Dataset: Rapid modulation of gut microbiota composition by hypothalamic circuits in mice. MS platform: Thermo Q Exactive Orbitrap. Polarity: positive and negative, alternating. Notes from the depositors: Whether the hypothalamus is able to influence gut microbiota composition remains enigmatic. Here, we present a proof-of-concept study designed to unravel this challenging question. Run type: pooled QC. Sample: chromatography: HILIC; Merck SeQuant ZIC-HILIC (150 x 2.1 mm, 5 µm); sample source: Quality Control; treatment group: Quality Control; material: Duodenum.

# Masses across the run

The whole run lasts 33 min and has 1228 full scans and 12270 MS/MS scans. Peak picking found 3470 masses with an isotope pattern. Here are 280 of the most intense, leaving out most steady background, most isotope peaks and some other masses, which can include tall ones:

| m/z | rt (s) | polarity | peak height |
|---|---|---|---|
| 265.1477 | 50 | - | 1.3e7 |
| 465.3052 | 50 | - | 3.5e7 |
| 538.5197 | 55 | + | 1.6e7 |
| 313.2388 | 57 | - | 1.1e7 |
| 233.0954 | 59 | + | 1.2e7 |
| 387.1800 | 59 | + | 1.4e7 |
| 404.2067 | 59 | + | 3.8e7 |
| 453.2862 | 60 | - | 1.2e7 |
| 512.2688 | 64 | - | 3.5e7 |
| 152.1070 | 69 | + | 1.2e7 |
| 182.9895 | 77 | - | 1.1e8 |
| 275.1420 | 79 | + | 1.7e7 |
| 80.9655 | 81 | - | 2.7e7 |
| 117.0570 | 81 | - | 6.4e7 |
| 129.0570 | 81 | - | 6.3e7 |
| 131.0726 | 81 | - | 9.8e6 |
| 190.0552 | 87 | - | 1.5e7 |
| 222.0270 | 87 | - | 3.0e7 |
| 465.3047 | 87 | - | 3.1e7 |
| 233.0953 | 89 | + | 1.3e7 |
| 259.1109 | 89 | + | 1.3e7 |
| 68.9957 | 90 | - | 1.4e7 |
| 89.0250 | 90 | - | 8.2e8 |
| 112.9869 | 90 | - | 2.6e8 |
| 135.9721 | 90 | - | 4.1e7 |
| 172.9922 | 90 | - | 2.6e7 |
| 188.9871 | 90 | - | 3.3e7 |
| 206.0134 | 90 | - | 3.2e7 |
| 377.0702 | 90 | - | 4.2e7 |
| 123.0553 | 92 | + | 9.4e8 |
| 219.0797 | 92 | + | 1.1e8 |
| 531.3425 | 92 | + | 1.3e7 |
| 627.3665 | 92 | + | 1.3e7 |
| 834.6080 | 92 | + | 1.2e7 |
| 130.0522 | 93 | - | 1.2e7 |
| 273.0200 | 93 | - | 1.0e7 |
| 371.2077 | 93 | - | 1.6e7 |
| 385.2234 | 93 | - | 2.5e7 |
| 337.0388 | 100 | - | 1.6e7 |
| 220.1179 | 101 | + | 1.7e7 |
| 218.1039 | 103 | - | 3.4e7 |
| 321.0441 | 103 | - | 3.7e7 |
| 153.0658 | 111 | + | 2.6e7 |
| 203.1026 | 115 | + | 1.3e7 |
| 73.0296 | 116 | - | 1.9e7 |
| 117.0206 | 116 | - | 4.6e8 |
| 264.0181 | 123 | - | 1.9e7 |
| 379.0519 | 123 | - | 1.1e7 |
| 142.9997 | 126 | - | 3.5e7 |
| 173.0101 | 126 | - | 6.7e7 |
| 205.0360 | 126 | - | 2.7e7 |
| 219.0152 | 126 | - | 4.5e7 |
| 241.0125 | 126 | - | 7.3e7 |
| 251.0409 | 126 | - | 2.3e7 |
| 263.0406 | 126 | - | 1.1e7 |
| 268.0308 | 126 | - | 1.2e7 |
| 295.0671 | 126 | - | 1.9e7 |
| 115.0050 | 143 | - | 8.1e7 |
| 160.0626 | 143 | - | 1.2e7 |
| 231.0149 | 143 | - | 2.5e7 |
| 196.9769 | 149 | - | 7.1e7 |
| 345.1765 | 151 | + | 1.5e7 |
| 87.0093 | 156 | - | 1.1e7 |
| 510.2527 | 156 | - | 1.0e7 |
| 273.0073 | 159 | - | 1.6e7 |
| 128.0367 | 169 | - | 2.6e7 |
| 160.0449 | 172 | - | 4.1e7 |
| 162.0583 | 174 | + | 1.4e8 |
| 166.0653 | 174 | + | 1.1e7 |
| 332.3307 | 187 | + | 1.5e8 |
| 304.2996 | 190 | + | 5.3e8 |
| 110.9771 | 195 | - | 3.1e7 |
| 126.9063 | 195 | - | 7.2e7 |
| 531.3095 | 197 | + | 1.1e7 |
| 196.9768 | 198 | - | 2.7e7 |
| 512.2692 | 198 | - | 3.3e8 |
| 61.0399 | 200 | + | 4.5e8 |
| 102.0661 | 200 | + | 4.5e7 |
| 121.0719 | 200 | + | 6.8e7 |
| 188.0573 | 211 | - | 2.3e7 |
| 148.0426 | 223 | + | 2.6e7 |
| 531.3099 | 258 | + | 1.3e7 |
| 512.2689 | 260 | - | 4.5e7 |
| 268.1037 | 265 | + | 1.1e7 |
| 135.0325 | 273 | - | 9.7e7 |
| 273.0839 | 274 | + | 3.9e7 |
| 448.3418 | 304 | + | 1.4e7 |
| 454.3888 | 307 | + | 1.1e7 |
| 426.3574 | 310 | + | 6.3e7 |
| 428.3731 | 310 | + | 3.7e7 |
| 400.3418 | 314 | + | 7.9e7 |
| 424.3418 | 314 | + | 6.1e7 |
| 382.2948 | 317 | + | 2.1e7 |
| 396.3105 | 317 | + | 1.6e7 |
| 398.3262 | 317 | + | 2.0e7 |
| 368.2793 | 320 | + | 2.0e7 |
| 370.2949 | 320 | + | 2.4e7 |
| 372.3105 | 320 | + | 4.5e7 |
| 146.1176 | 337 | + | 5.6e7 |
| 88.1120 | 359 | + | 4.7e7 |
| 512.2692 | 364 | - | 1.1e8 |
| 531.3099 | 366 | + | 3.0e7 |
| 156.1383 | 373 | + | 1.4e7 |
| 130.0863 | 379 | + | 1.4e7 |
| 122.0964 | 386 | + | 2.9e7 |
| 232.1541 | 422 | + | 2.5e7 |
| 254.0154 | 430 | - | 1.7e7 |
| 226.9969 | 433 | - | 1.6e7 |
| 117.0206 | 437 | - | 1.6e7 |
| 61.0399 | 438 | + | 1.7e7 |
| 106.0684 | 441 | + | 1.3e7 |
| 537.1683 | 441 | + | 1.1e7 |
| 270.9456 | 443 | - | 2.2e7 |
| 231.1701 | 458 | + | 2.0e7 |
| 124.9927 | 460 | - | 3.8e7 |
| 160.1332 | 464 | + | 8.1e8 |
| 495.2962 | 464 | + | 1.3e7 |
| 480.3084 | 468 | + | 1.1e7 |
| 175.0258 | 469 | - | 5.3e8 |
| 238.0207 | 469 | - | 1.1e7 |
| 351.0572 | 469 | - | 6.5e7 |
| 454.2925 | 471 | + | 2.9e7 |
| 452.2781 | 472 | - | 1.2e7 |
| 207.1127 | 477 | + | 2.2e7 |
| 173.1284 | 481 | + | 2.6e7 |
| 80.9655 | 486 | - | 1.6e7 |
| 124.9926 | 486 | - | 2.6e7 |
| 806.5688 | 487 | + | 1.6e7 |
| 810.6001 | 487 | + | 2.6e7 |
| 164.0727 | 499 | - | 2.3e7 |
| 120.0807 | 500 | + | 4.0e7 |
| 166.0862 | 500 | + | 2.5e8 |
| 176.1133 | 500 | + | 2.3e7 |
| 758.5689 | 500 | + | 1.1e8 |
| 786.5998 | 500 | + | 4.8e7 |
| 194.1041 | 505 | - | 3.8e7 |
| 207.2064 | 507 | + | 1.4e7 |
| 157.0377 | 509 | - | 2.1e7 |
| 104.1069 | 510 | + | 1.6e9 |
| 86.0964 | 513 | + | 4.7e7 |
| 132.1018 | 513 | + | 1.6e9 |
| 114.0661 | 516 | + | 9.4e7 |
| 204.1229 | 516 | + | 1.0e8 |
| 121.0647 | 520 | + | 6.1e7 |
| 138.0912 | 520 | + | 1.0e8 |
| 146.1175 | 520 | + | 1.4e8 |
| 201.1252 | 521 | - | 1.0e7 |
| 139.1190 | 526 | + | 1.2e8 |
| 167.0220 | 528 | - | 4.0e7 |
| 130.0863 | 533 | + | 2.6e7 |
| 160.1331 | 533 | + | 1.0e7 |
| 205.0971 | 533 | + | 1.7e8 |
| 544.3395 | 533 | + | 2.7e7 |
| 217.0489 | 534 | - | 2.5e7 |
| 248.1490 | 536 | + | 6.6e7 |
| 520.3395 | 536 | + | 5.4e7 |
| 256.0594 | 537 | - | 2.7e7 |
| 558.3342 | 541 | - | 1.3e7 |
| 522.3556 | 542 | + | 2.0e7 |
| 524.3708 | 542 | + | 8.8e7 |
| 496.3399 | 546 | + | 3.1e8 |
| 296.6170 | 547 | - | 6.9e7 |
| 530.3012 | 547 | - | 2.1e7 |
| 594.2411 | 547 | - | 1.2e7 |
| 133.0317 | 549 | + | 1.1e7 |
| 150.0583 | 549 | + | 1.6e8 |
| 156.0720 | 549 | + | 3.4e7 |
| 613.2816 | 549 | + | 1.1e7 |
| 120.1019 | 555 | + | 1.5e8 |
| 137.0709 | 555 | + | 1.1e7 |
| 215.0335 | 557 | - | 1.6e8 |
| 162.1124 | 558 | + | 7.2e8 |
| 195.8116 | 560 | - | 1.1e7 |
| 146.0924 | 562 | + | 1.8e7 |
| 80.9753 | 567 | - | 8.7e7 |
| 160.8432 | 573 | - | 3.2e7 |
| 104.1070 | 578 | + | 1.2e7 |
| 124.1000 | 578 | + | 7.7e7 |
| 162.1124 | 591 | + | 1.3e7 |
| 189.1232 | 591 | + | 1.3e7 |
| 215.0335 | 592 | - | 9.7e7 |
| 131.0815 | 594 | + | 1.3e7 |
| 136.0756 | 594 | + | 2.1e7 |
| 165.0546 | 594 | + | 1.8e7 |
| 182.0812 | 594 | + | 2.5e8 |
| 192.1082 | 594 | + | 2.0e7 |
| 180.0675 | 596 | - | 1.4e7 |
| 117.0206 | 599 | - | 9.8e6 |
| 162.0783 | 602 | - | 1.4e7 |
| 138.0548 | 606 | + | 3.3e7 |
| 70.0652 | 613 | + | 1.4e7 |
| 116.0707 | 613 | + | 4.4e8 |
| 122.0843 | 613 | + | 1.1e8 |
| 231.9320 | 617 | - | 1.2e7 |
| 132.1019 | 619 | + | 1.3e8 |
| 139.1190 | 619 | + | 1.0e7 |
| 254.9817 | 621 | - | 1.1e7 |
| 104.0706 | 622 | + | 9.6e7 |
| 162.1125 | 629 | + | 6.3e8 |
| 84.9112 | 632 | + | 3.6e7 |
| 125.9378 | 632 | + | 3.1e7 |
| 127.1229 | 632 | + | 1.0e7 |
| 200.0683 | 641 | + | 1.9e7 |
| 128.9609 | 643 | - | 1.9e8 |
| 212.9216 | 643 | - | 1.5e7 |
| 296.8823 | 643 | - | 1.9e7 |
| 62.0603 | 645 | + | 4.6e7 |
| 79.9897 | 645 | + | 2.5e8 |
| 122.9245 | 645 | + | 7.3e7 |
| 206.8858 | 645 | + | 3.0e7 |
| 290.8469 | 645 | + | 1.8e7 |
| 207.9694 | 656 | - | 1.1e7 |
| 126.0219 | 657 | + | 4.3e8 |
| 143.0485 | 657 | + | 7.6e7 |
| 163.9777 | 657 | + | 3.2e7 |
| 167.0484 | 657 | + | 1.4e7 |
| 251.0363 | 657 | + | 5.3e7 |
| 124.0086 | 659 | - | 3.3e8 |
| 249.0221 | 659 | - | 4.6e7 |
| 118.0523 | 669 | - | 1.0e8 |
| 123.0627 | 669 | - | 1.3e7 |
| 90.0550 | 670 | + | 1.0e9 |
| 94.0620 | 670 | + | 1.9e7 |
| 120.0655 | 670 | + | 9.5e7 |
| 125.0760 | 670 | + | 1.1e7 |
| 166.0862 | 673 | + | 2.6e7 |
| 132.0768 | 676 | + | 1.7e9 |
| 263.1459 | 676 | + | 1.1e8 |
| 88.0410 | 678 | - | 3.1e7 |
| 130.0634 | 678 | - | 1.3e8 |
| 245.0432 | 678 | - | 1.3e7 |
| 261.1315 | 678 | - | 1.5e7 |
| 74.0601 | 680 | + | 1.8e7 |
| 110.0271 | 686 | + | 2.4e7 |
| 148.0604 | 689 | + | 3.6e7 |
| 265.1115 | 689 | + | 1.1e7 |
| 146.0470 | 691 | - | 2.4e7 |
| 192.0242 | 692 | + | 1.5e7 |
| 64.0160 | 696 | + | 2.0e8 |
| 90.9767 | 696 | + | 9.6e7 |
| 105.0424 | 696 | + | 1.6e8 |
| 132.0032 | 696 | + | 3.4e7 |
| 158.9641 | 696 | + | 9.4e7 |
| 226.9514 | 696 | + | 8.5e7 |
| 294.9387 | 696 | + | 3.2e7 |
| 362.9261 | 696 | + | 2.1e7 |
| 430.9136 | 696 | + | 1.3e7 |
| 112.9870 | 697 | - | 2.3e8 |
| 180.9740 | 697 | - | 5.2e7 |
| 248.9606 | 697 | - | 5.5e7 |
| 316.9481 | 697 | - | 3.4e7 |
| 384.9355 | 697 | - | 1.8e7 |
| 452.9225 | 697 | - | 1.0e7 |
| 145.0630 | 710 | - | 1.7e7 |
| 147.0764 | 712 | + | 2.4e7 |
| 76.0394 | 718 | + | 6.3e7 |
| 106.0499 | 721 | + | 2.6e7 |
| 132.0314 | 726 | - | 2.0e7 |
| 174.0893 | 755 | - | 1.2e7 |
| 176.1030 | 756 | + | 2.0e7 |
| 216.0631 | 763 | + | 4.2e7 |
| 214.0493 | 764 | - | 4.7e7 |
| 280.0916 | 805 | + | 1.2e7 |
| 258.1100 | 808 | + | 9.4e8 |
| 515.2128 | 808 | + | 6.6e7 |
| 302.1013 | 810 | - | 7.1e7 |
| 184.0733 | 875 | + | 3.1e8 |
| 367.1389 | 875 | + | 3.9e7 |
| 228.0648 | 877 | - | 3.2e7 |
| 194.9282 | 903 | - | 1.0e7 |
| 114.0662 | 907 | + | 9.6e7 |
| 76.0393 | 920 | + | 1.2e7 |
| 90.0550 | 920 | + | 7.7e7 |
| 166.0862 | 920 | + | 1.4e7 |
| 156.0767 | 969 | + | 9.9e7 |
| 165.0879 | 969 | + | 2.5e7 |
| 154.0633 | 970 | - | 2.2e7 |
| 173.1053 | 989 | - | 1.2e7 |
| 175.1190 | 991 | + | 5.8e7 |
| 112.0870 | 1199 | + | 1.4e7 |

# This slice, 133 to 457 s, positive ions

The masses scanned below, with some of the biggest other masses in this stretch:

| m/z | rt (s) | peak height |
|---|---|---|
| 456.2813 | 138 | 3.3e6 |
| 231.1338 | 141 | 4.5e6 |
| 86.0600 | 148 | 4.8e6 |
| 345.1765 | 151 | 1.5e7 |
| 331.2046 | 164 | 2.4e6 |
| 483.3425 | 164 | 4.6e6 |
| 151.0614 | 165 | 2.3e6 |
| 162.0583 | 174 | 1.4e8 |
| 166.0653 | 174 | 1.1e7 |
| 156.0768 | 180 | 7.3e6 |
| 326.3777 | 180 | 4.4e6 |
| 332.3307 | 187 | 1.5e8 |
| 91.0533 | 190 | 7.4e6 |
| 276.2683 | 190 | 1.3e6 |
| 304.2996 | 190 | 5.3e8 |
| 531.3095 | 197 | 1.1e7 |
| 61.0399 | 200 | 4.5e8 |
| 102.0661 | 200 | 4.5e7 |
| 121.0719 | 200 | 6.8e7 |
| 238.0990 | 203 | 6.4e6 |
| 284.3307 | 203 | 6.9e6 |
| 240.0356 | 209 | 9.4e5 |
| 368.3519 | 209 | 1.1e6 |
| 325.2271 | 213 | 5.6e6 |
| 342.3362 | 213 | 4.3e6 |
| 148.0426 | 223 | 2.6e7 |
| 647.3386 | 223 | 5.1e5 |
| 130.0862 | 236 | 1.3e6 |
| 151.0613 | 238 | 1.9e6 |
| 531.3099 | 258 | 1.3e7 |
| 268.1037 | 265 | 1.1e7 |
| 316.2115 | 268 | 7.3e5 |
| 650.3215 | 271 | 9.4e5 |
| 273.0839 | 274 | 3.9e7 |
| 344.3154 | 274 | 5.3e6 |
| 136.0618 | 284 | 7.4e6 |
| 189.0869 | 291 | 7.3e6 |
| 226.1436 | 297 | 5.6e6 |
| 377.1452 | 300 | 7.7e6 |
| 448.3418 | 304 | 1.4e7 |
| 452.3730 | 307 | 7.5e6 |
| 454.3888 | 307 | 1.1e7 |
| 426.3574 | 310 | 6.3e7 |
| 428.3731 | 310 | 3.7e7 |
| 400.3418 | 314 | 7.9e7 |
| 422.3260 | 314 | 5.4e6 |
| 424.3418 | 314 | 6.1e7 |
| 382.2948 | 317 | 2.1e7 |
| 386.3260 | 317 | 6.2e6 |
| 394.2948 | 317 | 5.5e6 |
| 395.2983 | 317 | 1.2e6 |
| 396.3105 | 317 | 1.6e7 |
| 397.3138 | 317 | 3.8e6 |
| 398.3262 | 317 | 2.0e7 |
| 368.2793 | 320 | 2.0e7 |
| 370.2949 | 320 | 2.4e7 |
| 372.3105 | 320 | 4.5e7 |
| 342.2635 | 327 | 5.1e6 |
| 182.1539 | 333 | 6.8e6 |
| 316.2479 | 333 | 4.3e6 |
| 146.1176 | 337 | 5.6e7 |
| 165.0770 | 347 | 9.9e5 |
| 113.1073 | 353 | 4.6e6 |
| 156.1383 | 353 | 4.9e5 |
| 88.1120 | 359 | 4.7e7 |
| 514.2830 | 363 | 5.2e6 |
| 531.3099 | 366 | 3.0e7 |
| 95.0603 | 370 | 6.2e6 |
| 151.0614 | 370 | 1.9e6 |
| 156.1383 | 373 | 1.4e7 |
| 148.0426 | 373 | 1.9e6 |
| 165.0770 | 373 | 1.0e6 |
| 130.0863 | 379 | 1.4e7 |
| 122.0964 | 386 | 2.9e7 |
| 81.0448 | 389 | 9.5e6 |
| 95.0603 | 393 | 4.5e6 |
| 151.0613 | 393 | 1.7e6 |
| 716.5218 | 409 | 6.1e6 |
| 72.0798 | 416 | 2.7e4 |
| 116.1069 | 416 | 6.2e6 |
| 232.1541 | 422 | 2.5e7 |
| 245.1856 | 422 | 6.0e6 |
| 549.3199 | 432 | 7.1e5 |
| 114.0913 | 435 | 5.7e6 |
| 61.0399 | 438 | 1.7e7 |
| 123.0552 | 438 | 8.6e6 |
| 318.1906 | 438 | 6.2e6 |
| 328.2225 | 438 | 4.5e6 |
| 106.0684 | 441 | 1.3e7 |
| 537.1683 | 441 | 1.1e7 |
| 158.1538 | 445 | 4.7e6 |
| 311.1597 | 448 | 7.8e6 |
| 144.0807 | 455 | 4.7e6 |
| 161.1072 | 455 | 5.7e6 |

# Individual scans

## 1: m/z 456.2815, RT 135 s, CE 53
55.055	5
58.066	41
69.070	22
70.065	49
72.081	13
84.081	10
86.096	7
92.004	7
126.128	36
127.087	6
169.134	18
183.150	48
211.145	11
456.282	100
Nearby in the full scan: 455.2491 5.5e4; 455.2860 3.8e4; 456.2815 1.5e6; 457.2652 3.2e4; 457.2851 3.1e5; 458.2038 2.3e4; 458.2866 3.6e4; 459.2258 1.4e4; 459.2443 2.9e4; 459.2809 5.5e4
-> Best ion formula, uncertain: C21H38N5O6+. This spectrum alone may not be enough to confirm it.
Peak assignments: m/z 55.055 C4H7+; m/z 58.066 C3H8N+; m/z 69.070 C5H9+; m/z 70.065 C4H8N+; m/z 72.081 C4H10N+; m/z 84.081 C5H10N+; m/z 86.096 C5H12N+; m/z 126.128 C8H16N+; m/z 127.087 C6H11N2O+; m/z 169.134 C9H17N2O+; m/z 183.150 C10H19N2O+; m/z 211.145 C11H19N2O2+; m/z 456.282 C21H38N5O6+ (precursor)

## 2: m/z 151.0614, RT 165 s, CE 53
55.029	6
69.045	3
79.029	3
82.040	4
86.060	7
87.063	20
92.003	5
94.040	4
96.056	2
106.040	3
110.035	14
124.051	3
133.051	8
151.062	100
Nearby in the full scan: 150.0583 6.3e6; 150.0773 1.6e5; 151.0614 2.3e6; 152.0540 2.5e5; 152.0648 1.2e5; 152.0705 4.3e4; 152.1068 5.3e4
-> Composition C6H7N4O+; not identified further. Class: Imidazopyrimidines.
Peak assignments: m/z 55.029 C2H3N2+ (loss of C4H4N2O); m/z 69.045 C3H5N2+ (loss of C3H2N2O); m/z 79.029 C4H3N2+ (loss of C2H4N2O); m/z 82.040 C3H4N3+ (loss of C3H3NO); m/z 94.040 C4H4N3+ (loss of C2H3NO); m/z 96.056 C4H6N3+ (loss of C2HNO); m/z 106.040 C5H4N3+ (loss of CH3NO); m/z 110.035 C4H4N3O+ (loss of C2H3N); m/z 124.051 C5H6N3O+ (loss of HCN); m/z 133.051 C6H5N4+ (loss of H2O); m/z 151.062 C6H7N4O+ (precursor)

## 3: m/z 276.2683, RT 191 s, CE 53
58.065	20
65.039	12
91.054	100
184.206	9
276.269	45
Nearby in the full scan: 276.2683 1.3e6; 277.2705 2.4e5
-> [M]+ of C19H34N; probably Benzyl-dimethyl-decylammonium, CCCCCCCCCC[N+](C)(C)Cc1ccccc1 or a near isomer. Class: Benzene and substituted derivatives.
Peak assignments: m/z 58.065 C3H8N+; m/z 65.039 C5H5+; m/z 91.054 C7H7+ (loss of C12H27N); m/z 184.206 C12H26N+ (loss of C7H8); m/z 276.269 C19H34N+ (precursor)

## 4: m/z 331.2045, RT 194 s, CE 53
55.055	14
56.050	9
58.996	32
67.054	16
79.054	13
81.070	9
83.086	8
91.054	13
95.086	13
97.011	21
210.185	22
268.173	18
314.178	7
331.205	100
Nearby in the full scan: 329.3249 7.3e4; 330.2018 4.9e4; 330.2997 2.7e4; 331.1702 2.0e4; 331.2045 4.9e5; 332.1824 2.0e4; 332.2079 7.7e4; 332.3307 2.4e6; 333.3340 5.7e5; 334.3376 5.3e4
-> Ion C16H31N2O3S+, likely [M+H]+ of C16H30N2O3S; structure open.
Peak assignments: m/z 55.055 C4H7+; m/z 56.050 C3H6N+; m/z 58.996 C2H3S+; m/z 67.054 C5H7+; m/z 79.054 C6H7+; m/z 81.070 C6H9+; m/z 83.086 C6H11+; m/z 91.054 C7H7+; m/z 95.086 C7H11+; m/z 97.011 C5H5S+; m/z 210.185 C13H24NO+ (loss of C3H7NO2S); m/z 268.173 C15H26NOS+ (loss of CH5NO2); m/z 331.205 C16H31N2O3S+ (precursor)

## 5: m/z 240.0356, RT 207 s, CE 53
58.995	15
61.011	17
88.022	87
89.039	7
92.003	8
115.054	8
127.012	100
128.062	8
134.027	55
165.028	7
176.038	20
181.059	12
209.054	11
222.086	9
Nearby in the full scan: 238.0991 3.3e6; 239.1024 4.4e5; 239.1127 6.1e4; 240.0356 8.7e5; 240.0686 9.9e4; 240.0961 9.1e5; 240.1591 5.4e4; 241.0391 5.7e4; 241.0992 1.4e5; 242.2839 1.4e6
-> Best ion formula, uncertain: C7H14NO4S2+. The spectrum may be mixed.
Possible structures for C7H13NO4S2 [M+H]+ (probability): CC(=O)NC(CSC[S+](C)[O-])C(=O)O (in silico), p=0.15; other, p=0.85
Peak assignments: m/z 58.995 C2H3S+ (loss of C5H11NO4S); m/z 61.011 C2H5S+ (loss of C5H9NO4S); m/z 88.022 C3H6NS+ (loss of C4H8O4S); m/z 89.039 C7H5+; m/z 134.027 C4H8NO2S+ (loss of C3H6O2S); m/z 176.038 C6H10NO3S+ (loss of CH4OS)

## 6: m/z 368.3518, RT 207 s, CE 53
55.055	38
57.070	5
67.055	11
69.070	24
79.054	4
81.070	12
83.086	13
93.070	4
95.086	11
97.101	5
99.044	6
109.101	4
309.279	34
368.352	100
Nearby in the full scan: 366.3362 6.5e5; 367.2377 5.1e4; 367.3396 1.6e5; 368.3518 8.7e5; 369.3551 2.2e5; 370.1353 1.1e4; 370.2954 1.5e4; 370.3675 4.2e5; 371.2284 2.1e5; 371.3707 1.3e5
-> Tentatively the lipid FA 18:1 ester of choline (C23H46NO2, [M]+).
Peak assignments: m/z 55.055 C4H7+; m/z 57.070 C4H9+; m/z 67.055 C5H7+; m/z 69.070 C5H9+; m/z 79.054 C6H7+; m/z 81.070 C6H9+; m/z 83.086 C6H11+; m/z 93.070 C7H9+; m/z 95.086 C7H11+; m/z 97.101 C7H13+; m/z 99.044 C5H7O2+; m/z 109.101 C8H13+; m/z 309.279 C20H37O2+ (loss of C3H9N); m/z 368.352 C23H46NO2+ (precursor)

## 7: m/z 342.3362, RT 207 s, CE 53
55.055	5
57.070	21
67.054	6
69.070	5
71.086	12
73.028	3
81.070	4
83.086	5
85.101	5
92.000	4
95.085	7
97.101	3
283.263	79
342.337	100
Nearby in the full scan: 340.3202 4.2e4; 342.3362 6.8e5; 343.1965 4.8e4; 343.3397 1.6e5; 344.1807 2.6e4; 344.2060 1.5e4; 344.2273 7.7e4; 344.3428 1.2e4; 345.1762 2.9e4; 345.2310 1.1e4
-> [M]+ of C21H44NO2; probably hexadecanoylcholine, CCCCCCCCCCCCCCCC(=O)OCC[N+](C)(C)C or a near isomer. Class: Organonitrogen compounds.
Peak assignments: m/z 55.055 C4H7+; m/z 57.070 C4H9+; m/z 67.054 C5H7+; m/z 69.070 C5H9+; m/z 71.086 C5H11+; m/z 81.070 C6H9+; m/z 83.086 C6H11+; m/z 85.101 C6H13+; m/z 95.085 C7H11+; m/z 283.263 C18H35O2+ (loss of C3H9N); m/z 342.337 C21H44NO2+ (precursor)

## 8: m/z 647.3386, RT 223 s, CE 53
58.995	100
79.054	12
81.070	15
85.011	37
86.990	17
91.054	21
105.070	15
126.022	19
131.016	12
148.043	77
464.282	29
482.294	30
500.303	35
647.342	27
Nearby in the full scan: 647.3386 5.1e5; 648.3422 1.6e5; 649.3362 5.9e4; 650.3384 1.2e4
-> Small ions: 105.070 C8H9+, 91.054 C7H7+, 81.070 C6H9+, 79.054 C6H7+. Possible markers: 91.054 (benzyl or tropylium).

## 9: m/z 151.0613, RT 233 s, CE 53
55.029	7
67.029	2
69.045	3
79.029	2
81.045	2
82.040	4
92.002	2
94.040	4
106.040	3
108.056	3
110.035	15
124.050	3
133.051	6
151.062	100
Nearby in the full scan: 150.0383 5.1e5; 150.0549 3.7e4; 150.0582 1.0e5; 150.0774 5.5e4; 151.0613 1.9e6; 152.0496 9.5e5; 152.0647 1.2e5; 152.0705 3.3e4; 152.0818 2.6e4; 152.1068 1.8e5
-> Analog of Hypoxanthine (O=c1[nH]cnc2[nH]cnc12); mass difference +14.0157, +CH2. Likely C6H6N4O, observed as [M+H]+. The link is tentative.
Peak assignments: m/z 55.029 C2H3N2+ (loss of C4H4N2O); m/z 67.029 C3H3N2+ (loss of C3H4N2O); m/z 69.045 C3H5N2+ (loss of C3H2N2O); m/z 79.029 C4H3N2+ (loss of C2H4N2O); m/z 81.045 C4H5N2+ (loss of C2H2N2O); m/z 82.040 C3H4N3+ (loss of C3H3NO); m/z 94.040 C4H4N3+ (loss of C2H3NO); m/z 106.040 C5H4N3+ (loss of CH3NO); m/z 108.056 C5H6N3+ (loss of HNCO); m/z 110.035 C4H4N3O+ (loss of C2H3N); m/z 124.050 C5H6N3O+ (loss of HCN); m/z 133.051 C6H5N4+ (loss of H2O); m/z 151.062 C6H7N4O+ (precursor)

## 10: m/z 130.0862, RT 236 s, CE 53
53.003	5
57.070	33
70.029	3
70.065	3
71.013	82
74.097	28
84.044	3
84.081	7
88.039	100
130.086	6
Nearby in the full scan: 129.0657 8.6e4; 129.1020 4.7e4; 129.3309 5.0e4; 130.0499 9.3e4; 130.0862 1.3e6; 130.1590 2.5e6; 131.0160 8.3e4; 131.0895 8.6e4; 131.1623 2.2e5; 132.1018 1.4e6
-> Ion C6H12NO2+, likely [M+H]+ of C6H11NO2; structure open.
Possible structures for C6H11NO2 [M+H]+ (probability): CC(C)NC(=O)C=CO (in silico), p=0.09; 3-propoxyprop-2-enamide, CCCOC=CC(N)=O, p=0.03; 3-hydroxy-N-propylprop-2-enamide, CCCNC(=O)C=CO, p=0.03; other, p=0.85
Peak assignments: m/z 53.003 C3HO+; m/z 57.070 C4H9+ (loss of C2H3NO2); m/z 71.013 C3H3O2+ (loss of C3H9N); m/z 74.097 C4H12N+ (loss of C2O2); m/z 84.081 C5H10N+ (loss of CH2O2); m/z 88.039 C3H6NO2+ (loss of C3H6); m/z 130.086 C6H12NO2+ (precursor)

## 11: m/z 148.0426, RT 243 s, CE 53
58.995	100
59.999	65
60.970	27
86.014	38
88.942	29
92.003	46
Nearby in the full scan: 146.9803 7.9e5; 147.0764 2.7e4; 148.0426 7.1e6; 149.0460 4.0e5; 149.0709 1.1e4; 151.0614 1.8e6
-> Composition C5H10NO2S+; not identified further. Class: Carboxylic acids and derivatives.
Peak assignments: m/z 58.995 C2H3S+ (loss of C3H7NO2)

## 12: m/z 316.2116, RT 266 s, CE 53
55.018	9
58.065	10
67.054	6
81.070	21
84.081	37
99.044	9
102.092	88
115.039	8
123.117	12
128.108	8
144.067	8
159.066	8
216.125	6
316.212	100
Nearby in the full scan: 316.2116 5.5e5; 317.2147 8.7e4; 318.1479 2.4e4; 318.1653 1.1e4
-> Ion C16H30NO5+, likely [M+H]+ of C16H29NO5; structure open.
Possible structures for C16H29NO5 [M+H]+ (probability): COC(=O)CCC(=O)OCCN1C(C)(C)CC(O)CC1(C)C, p=0.18; COC(=O)CCC(=O)OC1CC(C)(C)N(CCO)C(C)(C)C1 (in silico), p=0.08; C=C(CC(=O)OC)OOCCN1C(C)(C)CC(O)CC1(C)C, p=0.06; other, p=0.68
Peak assignments: m/z 55.018 C3H3O+; m/z 58.065 C3H8N+; m/z 67.054 C5H7+; m/z 81.070 C6H9+; m/z 84.081 C5H10N+; m/z 99.044 C5H7O2+; m/z 102.092 C5H12NO+; m/z 115.039 C5H7O3+; m/z 123.117 C9H15+ (loss of C7H15NO5); m/z 128.108 C7H14NO+ (loss of C9H16O4); m/z 144.067 C6H10NO3+ (loss of C10H20O2); m/z 159.066 C7H11O4+ (loss of C9H19NO); m/z 316.212 C16H30NO5+ (precursor)

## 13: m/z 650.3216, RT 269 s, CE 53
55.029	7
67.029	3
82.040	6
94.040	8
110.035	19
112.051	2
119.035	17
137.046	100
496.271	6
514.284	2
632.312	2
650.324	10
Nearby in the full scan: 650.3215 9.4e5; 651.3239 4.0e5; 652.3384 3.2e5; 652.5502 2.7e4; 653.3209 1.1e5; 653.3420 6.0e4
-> Ranked ion formulas (unconfirmed): C31H48N5O8S+, score 0.36. Small ions: 137.046 C5H5N4O+, 119.035 C5H3N4+, 110.035 C4H4N3O+, 94.040 C4H4N3+, 82.040 C3H4N3+, 55.029 C2H3N2+.

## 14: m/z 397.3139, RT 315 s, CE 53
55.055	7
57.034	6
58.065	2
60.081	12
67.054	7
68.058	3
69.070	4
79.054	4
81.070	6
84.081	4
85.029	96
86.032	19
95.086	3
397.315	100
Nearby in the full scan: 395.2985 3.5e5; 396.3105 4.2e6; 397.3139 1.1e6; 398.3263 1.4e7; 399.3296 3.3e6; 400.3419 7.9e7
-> Composition C23H42NO4+; not identified further. Class: Fatty Acyls. What was isolated is the M+1 isotope of that ion.

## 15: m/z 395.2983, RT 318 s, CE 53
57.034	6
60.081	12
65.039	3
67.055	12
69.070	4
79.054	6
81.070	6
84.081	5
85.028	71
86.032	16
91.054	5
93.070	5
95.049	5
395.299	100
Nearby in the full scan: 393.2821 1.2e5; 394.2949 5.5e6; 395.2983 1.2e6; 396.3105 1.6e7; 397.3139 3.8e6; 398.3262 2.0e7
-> Composition C23H40NO4+; not identified further. Class: Fatty Acyls. What was isolated is the M+1 isotope of that ion.

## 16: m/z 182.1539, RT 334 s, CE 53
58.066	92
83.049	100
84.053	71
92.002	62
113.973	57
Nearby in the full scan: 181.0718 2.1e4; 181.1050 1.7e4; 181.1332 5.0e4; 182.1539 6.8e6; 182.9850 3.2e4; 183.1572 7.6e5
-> Composition C11H20NO+; not identified further.
Peak assignments: m/z 58.066 C3H8N+ (loss of C8H12O); m/z 83.049 C5H7O+ (loss of C6H13N)

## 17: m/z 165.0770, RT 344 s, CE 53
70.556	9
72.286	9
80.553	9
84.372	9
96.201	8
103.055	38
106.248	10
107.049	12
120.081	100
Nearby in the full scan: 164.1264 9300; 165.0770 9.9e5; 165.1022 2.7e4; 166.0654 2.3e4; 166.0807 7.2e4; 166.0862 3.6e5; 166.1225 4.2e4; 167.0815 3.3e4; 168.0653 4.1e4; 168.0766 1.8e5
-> Composition C7H9N4O+; not identified further. This scan alone may not settle the call. Some main peaks are unassigned, so the spectrum may be mixed.

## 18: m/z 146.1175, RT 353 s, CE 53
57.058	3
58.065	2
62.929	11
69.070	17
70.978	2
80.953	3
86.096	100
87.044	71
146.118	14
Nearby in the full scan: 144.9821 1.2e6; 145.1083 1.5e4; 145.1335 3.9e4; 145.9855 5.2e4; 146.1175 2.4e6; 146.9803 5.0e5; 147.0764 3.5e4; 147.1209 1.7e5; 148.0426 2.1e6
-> Composition C7H16NO2+; not identified further. Class: Carboxylic acids and derivatives.
Peak assignments: m/z 69.070 C5H9+ (loss of C2H7NO2); m/z 86.096 C5H12N+ (loss of C2H4O2); m/z 87.044 C4H7O2+ (loss of C3H9N); m/z 146.118 C7H16NO2+ (precursor)

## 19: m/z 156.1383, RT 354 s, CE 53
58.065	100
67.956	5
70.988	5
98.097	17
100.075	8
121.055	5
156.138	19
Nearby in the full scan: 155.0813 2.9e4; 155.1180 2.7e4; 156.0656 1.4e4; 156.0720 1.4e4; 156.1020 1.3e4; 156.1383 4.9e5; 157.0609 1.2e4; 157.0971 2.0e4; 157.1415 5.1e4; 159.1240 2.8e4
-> Composition C9H18NO+; not identified further.
Peak assignments: m/z 58.065 C3H8N+ (loss of C6H10O); m/z 98.097 C6H12N+ (loss of C3H6O); m/z 100.075 C5H10NO+ (loss of C4H8); m/z 156.138 C9H18NO+ (precursor)

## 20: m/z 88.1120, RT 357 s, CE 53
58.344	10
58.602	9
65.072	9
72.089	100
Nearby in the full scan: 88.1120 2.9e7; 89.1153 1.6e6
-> Composition C5H14N+; not identified further. This scan alone may not settle the call. Some main peaks are unassigned, so the spectrum may be mixed.

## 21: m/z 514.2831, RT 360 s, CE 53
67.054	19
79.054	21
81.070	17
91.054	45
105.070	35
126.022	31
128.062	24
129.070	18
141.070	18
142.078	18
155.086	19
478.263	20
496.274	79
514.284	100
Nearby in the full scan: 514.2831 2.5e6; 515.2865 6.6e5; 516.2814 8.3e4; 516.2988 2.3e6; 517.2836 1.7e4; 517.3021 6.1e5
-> Best ion formula, uncertain: C26H44NO7S+. Class: Steroids and steroid derivatives.
Peak assignments: m/z 67.054 C5H7+; m/z 79.054 C6H7+; m/z 81.070 C6H9+; m/z 91.054 C7H7+; m/z 105.070 C8H9+; m/z 126.022 C2H8NO3S+; m/z 128.062 C10H8+•; m/z 129.070 C10H9+; m/z 141.070 C11H9+; m/z 142.078 C11H10+•; m/z 155.086 C12H11+; m/z 478.263 C26H40NO5S+ (loss of 2 H2O); m/z 496.274 C26H42NO6S+ (loss of H2O); m/z 514.284 C26H44NO7S+ (precursor)

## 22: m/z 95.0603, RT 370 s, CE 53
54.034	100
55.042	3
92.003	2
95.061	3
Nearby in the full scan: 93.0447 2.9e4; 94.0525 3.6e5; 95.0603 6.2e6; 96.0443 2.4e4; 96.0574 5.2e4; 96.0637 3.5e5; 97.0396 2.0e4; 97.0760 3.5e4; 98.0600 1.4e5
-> Composition C5H7N2+; not identified further.
Peak assignments: m/z 54.034 C3H4N+ (loss of C2H3N); m/z 95.061 C5H7N2+ (precursor)

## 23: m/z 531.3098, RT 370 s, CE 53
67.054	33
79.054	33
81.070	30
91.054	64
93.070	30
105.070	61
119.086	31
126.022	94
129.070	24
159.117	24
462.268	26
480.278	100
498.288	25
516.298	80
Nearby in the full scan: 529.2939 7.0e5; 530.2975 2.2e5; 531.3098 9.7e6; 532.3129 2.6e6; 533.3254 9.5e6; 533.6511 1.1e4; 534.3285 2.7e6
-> Formula only (level 4): C26H43NO7S, [M+NH4]+.
Peak assignments: m/z 67.054 C5H7+; m/z 79.054 C6H7+; m/z 81.070 C6H9+; m/z 91.054 C7H7+; m/z 93.070 C7H9+; m/z 105.070 C8H9+; m/z 119.086 C9H11+; m/z 126.022 C2H8NO3S+; m/z 129.070 C10H9+; m/z 159.117 C12H15+

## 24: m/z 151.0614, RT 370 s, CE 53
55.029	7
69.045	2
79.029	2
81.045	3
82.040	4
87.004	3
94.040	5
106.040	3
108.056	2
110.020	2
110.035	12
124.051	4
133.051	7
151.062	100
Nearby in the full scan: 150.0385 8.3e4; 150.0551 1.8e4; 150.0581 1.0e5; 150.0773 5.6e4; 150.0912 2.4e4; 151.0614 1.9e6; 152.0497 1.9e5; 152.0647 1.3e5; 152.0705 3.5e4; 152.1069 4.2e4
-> Composition C6H7N4O+; not identified further. Class: Imidazopyrimidines.
Peak assignments: m/z 55.029 C2H3N2+ (loss of C4H4N2O); m/z 69.045 C3H5N2+ (loss of C3H2N2O); m/z 79.029 C4H3N2+ (loss of C2H4N2O); m/z 81.045 C4H5N2+ (loss of C2H2N2O); m/z 82.040 C3H4N3+ (loss of C3H3NO); m/z 94.040 C4H4N3+ (loss of C2H3NO); m/z 106.040 C5H4N3+ (loss of CH3NO); m/z 108.056 C5H6N3+ (loss of HNCO); m/z 110.035 C4H4N3O+ (loss of C2H3N); m/z 124.051 C5H6N3O+ (loss of HCN); m/z 133.051 C6H5N4+ (loss of H2O); m/z 151.062 C6H7N4O+ (precursor)

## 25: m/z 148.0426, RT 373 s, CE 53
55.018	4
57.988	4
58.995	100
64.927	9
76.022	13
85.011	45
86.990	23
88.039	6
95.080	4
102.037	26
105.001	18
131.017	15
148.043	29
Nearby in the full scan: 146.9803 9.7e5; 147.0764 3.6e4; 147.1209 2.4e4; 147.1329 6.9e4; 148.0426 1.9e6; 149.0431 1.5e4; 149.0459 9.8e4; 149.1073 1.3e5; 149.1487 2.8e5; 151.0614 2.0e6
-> Composition C5H10NO2S+; not identified further. Class: Carboxylic acids and derivatives.
Peak assignments: m/z 55.018 C3H3O+ (loss of C2H7NOS); m/z 58.995 C2H3S+ (loss of C3H7NO2); m/z 76.022 C2H6NS+ (loss of C3H4O2); m/z 85.011 C4H5S+ (loss of CH5NO2); m/z 86.990 C3H3OS+ (loss of C2H7NO); m/z 88.039 C3H6NO2+ (loss of C2H4S); m/z 102.037 C4H8NS+ (loss of CH2O2); m/z 105.001 C3H5O2S+ (loss of C2H5N); m/z 131.017 C5H7O2S+ (loss of NH3); m/z 148.043 C5H10NO2S+ (precursor)

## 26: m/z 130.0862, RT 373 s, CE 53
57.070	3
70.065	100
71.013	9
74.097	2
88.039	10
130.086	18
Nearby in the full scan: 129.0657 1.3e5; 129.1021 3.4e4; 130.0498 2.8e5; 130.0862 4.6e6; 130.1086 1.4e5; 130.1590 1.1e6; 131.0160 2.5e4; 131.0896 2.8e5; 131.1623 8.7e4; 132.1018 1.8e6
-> Composition C6H12NO2+; not identified further. Possibly formed in the source.
Peak assignments: m/z 70.065 C4H8N+ (loss of C2H4O2); m/z 71.013 C3H3O2+ (loss of C3H9N); m/z 88.039 C3H6NO2+ (loss of C3H6); m/z 130.086 C6H12NO2+ (precursor)

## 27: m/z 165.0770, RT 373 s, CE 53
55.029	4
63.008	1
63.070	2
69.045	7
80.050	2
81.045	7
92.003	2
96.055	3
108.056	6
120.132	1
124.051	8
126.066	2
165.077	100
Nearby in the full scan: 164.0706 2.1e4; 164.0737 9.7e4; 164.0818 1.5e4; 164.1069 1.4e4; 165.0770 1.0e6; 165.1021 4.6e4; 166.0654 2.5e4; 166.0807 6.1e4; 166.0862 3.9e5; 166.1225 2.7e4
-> Composition C7H9N4O+; not identified further.
Peak assignments: m/z 55.029 C2H3N2+ (loss of C5H6N2O); m/z 69.045 C3H5N2+ (loss of C4H4N2O); m/z 80.050 C5H6N+ (loss of C2H3N3O); m/z 81.045 C4H5N2+ (loss of C3H4N2O); m/z 96.055 C4H6N3+ (loss of C3H3NO); m/z 108.056 C5H6N3+ (loss of C2H3NO); m/z 124.051 C5H6N3O+ (loss of C2H3N); m/z 126.066 C5H8N3O+ (loss of C2HN); m/z 165.077 C7H9N4O+ (precursor)

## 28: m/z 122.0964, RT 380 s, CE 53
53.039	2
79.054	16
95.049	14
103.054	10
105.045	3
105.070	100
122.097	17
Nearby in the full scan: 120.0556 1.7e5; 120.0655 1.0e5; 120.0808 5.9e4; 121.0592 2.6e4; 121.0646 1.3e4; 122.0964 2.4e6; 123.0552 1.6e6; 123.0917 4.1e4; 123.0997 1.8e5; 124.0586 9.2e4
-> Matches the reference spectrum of Phenethylamine. Formula C8H11N, ion [M+H]+, structure NCCc1ccccc1. Belongs to Benzenoids / Benzene and substituted derivatives.
Peak assignments: m/z 53.039 C4H5+ (loss of C4H7N); m/z 79.054 C6H7+ (loss of C2H5N); m/z 105.070 C8H9+ (loss of NH3); m/z 122.097 C8H12N+ (precursor)

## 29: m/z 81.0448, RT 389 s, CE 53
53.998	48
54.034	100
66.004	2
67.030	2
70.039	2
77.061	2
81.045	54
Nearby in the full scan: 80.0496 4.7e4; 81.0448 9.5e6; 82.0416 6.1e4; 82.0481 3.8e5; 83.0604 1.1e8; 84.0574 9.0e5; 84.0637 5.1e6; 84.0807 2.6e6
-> Ion C4H5N2+, likely [M+H]+ of C4H4N2; structure open.
Peak assignments: m/z 54.034 C3H4N+ (loss of HCN); m/z 81.045 C4H5N2+ (precursor)

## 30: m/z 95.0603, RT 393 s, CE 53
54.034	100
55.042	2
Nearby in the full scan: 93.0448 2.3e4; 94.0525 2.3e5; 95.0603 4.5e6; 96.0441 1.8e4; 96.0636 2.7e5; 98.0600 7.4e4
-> Composition C5H7N2+; not identified further.
Peak assignments: m/z 54.034 C3H4N+ (loss of C2H3N)

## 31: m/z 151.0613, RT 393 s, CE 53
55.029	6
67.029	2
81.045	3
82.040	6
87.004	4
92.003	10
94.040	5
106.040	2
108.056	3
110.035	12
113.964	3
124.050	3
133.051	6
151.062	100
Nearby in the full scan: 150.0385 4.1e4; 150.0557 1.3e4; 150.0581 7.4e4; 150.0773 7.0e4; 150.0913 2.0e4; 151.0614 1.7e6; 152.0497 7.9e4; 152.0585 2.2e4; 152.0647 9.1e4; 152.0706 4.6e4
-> Composition C6H7N4O+; not identified further. Class: Imidazopyrimidines.
Peak assignments: m/z 55.029 C2H3N2+ (loss of C4H4N2O); m/z 67.029 C3H3N2+ (loss of C3H4N2O); m/z 81.045 C4H5N2+ (loss of C2H2N2O); m/z 82.040 C3H4N3+ (loss of C3H3NO); m/z 94.040 C4H4N3+ (loss of C2H3NO); m/z 106.040 C5H4N3+ (loss of CH3NO); m/z 108.056 C5H6N3+ (loss of HNCO); m/z 110.035 C4H4N3O+ (loss of C2H3N); m/z 124.050 C5H6N3O+ (loss of HCN); m/z 133.051 C6H5N4+ (loss of H2O); m/z 151.062 C6H7N4O+ (precursor)

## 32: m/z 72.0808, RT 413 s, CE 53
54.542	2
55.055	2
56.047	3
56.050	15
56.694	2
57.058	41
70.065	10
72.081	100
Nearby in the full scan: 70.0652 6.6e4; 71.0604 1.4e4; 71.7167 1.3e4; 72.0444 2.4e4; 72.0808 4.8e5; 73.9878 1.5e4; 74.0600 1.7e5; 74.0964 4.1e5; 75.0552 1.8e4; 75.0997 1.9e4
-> Composition C4H10N+; not identified further. Class: Organonitrogen compounds. Possibly formed in the source.
Peak assignments: m/z 55.055 C4H7+ (loss of NH3); m/z 56.050 C3H6N+ (loss of CH4); m/z 72.081 C4H10N+ (precursor)

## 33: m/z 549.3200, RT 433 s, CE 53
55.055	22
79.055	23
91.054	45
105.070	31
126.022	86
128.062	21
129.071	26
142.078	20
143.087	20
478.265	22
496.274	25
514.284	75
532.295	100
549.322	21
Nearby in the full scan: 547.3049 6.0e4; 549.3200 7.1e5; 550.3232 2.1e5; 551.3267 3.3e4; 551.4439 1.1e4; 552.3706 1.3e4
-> Best ion formula, uncertain: C26H49N2O8S+. This spectrum alone may not be enough to confirm it.
Peak assignments: m/z 55.055 C4H7+; m/z 79.055 C6H7+; m/z 91.054 C7H7+; m/z 105.070 C8H9+; m/z 126.022 C2H8NO3S+; m/z 128.062 C10H8+•; m/z 129.071 C10H9+; m/z 142.078 C11H10+•; m/z 143.087 C11H11+; m/z 496.274 C26H42NO6S+ (loss of 2 H2O + NH3); m/z 514.284 C26H44NO7S+ (loss of H2O + NH3); m/z 532.295 C26H46NO8S+ (loss of NH3); m/z 549.322 C26H49N2O8S+ (precursor)

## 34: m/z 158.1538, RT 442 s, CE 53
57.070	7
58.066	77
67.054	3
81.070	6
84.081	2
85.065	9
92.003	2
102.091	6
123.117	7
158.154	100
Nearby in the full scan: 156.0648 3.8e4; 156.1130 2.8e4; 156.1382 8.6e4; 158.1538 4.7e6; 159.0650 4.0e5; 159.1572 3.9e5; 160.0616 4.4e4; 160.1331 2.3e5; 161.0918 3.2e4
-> Likely 2,2,6,6-Tetramethyl-4-piperidinol, CC1(C)CC(O)CC(C)(C)N1 (C9H19NO, [M+H]+).
Possible structures for C9H19NO [M+H]+ (probability): 2,2,6,6-Tetramethyl-4-piperidinol, CC1(C)CC(O)CC(C)(C)N1, p=0.76; other, p=0.24
Peak assignments: m/z 57.070 C4H9+ (loss of C5H11NO); m/z 58.066 C3H8N+ (loss of C6H12O); m/z 67.054 C5H7+; m/z 81.070 C6H9+; m/z 85.065 C5H9O+ (loss of C4H11N); m/z 102.091 C5H12NO+ (loss of C4H8); m/z 123.117 C9H15+ (loss of H2O + NH3); m/z 158.154 C9H20NO+ (precursor)

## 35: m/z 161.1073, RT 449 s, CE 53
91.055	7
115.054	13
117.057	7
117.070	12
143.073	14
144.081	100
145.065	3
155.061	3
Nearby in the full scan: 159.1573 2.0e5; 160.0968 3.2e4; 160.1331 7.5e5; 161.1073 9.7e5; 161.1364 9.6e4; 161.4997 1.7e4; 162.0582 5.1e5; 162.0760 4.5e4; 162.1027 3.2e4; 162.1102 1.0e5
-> Likely Tryptamine, NCCc1c[nH]c2ccccc12 (C10H12N2, [M+H]+). Class: Indoles and derivatives.
Possible structures for C10H12N2 [M+H]+ (probability): Tryptamine, NCCc1c[nH]c2ccccc12, p=0.82; other, p=0.18
Peak assignments: m/z 91.055 C7H7+ (loss of C3H6N2); m/z 115.054 C9H7+ (loss of CH6N2); m/z 117.070 C9H9+ (loss of CH4N2); m/z 143.073 C10H9N+•; m/z 144.081 C10H10N+ (loss of NH3)

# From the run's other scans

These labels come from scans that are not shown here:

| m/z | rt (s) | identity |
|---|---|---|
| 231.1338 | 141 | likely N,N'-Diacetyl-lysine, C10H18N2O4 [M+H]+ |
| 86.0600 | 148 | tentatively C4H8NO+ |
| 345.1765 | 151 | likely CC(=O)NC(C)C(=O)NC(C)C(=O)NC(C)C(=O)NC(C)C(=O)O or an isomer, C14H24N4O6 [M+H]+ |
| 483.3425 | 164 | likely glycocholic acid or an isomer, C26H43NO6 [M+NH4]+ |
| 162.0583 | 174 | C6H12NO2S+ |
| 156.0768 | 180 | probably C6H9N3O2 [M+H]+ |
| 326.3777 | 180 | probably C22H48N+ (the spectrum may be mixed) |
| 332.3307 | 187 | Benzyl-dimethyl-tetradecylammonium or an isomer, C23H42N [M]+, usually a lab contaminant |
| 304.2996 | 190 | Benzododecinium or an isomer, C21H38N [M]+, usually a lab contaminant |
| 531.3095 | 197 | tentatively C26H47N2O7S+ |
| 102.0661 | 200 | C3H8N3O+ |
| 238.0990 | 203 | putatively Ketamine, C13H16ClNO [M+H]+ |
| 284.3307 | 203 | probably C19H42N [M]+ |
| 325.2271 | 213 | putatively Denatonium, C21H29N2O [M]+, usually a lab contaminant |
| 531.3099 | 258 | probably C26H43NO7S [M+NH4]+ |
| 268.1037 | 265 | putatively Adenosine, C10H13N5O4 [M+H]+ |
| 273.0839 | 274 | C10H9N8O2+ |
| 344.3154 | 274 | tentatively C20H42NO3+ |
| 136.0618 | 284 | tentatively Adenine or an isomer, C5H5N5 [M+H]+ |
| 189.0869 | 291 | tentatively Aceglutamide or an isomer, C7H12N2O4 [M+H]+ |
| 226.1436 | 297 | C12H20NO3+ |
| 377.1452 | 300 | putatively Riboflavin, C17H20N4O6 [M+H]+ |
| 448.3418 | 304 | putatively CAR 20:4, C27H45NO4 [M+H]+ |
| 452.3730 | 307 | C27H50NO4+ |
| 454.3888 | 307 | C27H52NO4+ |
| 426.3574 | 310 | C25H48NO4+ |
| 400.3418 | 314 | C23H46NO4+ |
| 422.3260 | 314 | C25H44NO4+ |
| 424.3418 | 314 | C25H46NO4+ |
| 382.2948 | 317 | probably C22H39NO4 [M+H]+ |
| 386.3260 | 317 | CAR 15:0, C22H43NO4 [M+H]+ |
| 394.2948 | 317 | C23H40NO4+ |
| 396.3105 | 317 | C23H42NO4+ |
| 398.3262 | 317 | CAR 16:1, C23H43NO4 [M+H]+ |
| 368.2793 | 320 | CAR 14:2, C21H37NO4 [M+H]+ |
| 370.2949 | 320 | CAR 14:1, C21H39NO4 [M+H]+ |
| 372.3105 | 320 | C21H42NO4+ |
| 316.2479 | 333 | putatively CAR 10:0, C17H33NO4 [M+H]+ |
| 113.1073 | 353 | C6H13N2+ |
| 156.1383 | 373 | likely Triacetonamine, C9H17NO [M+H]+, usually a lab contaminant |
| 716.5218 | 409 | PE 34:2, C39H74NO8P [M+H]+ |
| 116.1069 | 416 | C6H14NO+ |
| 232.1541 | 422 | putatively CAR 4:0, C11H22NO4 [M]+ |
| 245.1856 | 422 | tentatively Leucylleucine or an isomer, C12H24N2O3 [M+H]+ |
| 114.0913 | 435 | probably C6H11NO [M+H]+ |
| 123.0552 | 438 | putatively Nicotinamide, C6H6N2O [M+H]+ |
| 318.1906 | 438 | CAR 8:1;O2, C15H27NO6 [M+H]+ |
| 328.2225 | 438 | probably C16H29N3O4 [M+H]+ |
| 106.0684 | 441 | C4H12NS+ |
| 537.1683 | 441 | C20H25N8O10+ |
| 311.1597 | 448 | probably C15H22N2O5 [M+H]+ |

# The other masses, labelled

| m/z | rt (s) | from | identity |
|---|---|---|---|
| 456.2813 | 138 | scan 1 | tentatively C21H38N5O6+ |
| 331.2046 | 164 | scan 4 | probably C16H30N2O3S [M+H]+ |
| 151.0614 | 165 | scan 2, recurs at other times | C6H7N4O+ (perhaps background, or a peak's tail) |
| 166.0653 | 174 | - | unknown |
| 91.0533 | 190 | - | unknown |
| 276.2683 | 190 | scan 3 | likely Benzyl-dimethyl-decylammonium or an isomer, C19H34N [M]+, usually a lab contaminant |
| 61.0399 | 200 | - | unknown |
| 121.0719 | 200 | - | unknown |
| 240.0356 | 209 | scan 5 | tentatively C7H14NO4S2+ (the spectrum may be mixed) |
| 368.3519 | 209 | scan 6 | tentatively FA 18:1 ester of choline, C23H46NO2 [M]+ |
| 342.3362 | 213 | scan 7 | likely hexadecanoylcholine or an isomer, C21H44NO2 [M]+ |
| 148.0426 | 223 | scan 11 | C5H10NO2S+ |
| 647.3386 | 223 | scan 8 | unknown |
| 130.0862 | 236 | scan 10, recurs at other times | probably C6H11NO2 [M+H]+ (perhaps background, or a peak's tail) |
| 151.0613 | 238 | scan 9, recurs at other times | probably C6H6N4O [M+H]+ (perhaps background, or a peak's tail) |
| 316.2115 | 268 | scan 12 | probably C16H29NO5 [M+H]+ |
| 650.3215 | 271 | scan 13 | unknown |
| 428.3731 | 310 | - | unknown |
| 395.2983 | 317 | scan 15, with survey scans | probably an isotope peak of 394.2948 |
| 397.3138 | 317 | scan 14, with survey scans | probably an isotope peak of 396.3105 |
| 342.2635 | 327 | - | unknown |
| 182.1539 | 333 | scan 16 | C11H20NO+ |
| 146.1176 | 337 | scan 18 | C7H16NO2+ |
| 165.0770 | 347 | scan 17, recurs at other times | probably C7H9N4O+ (the spectrum may be mixed) (perhaps background, or a peak's tail) |
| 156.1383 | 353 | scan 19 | C9H18NO+ |
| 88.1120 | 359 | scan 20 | probably C5H14N+ (the spectrum may be mixed) |
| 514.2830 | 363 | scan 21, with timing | probably [M+H]+ of the molecule that gives 531.3099 (C26H43NO7S) |
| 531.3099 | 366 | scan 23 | probably C26H43NO7S [M+NH4]+ |
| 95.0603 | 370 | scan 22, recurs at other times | C5H7N2+ (perhaps background, or a peak's tail) |
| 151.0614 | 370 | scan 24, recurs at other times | C6H7N4O+ (perhaps background, or a peak's tail) |
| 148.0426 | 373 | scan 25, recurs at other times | C5H10NO2S+ (perhaps background, or a peak's tail) |
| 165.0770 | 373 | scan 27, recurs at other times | C7H9N4O+ (perhaps background, or a peak's tail) |
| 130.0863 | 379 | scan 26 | C6H12NO2+ |
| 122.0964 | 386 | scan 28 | putatively Phenethylamine, C8H11N [M+H]+ |
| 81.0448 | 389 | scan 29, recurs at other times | probably C4H4N2 [M+H]+ (perhaps background, or a peak's tail) |
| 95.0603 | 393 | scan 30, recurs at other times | C5H7N2+ (perhaps background, or a peak's tail) |
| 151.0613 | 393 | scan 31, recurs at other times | C6H7N4O+ (perhaps background, or a peak's tail) |
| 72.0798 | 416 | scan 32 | C4H10N+ |
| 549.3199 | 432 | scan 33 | tentatively C26H49N2O8S+ |
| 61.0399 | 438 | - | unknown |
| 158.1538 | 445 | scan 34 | likely 2,2,6,6-Tetramethyl-4-piperidinol, C9H19NO [M+H]+, usually a lab contaminant |
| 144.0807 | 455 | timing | probably [M+H-NH3]+ of the molecule that gives 161.1072 (likely Tryptamine) |
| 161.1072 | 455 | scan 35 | likely Tryptamine, C10H12N2 [M+H]+ |

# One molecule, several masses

- At 366 s, 2 masses probably come from one molecule, C26H43NO7S: 531.3099 [M+NH4]+ and 514.2830 [M+H]+.
- At 455 s, 2 masses probably come from one molecule, likely Tryptamine (C10H12N2): 161.1072 [M+H]+ and 144.0807 [M+H-NH3]+.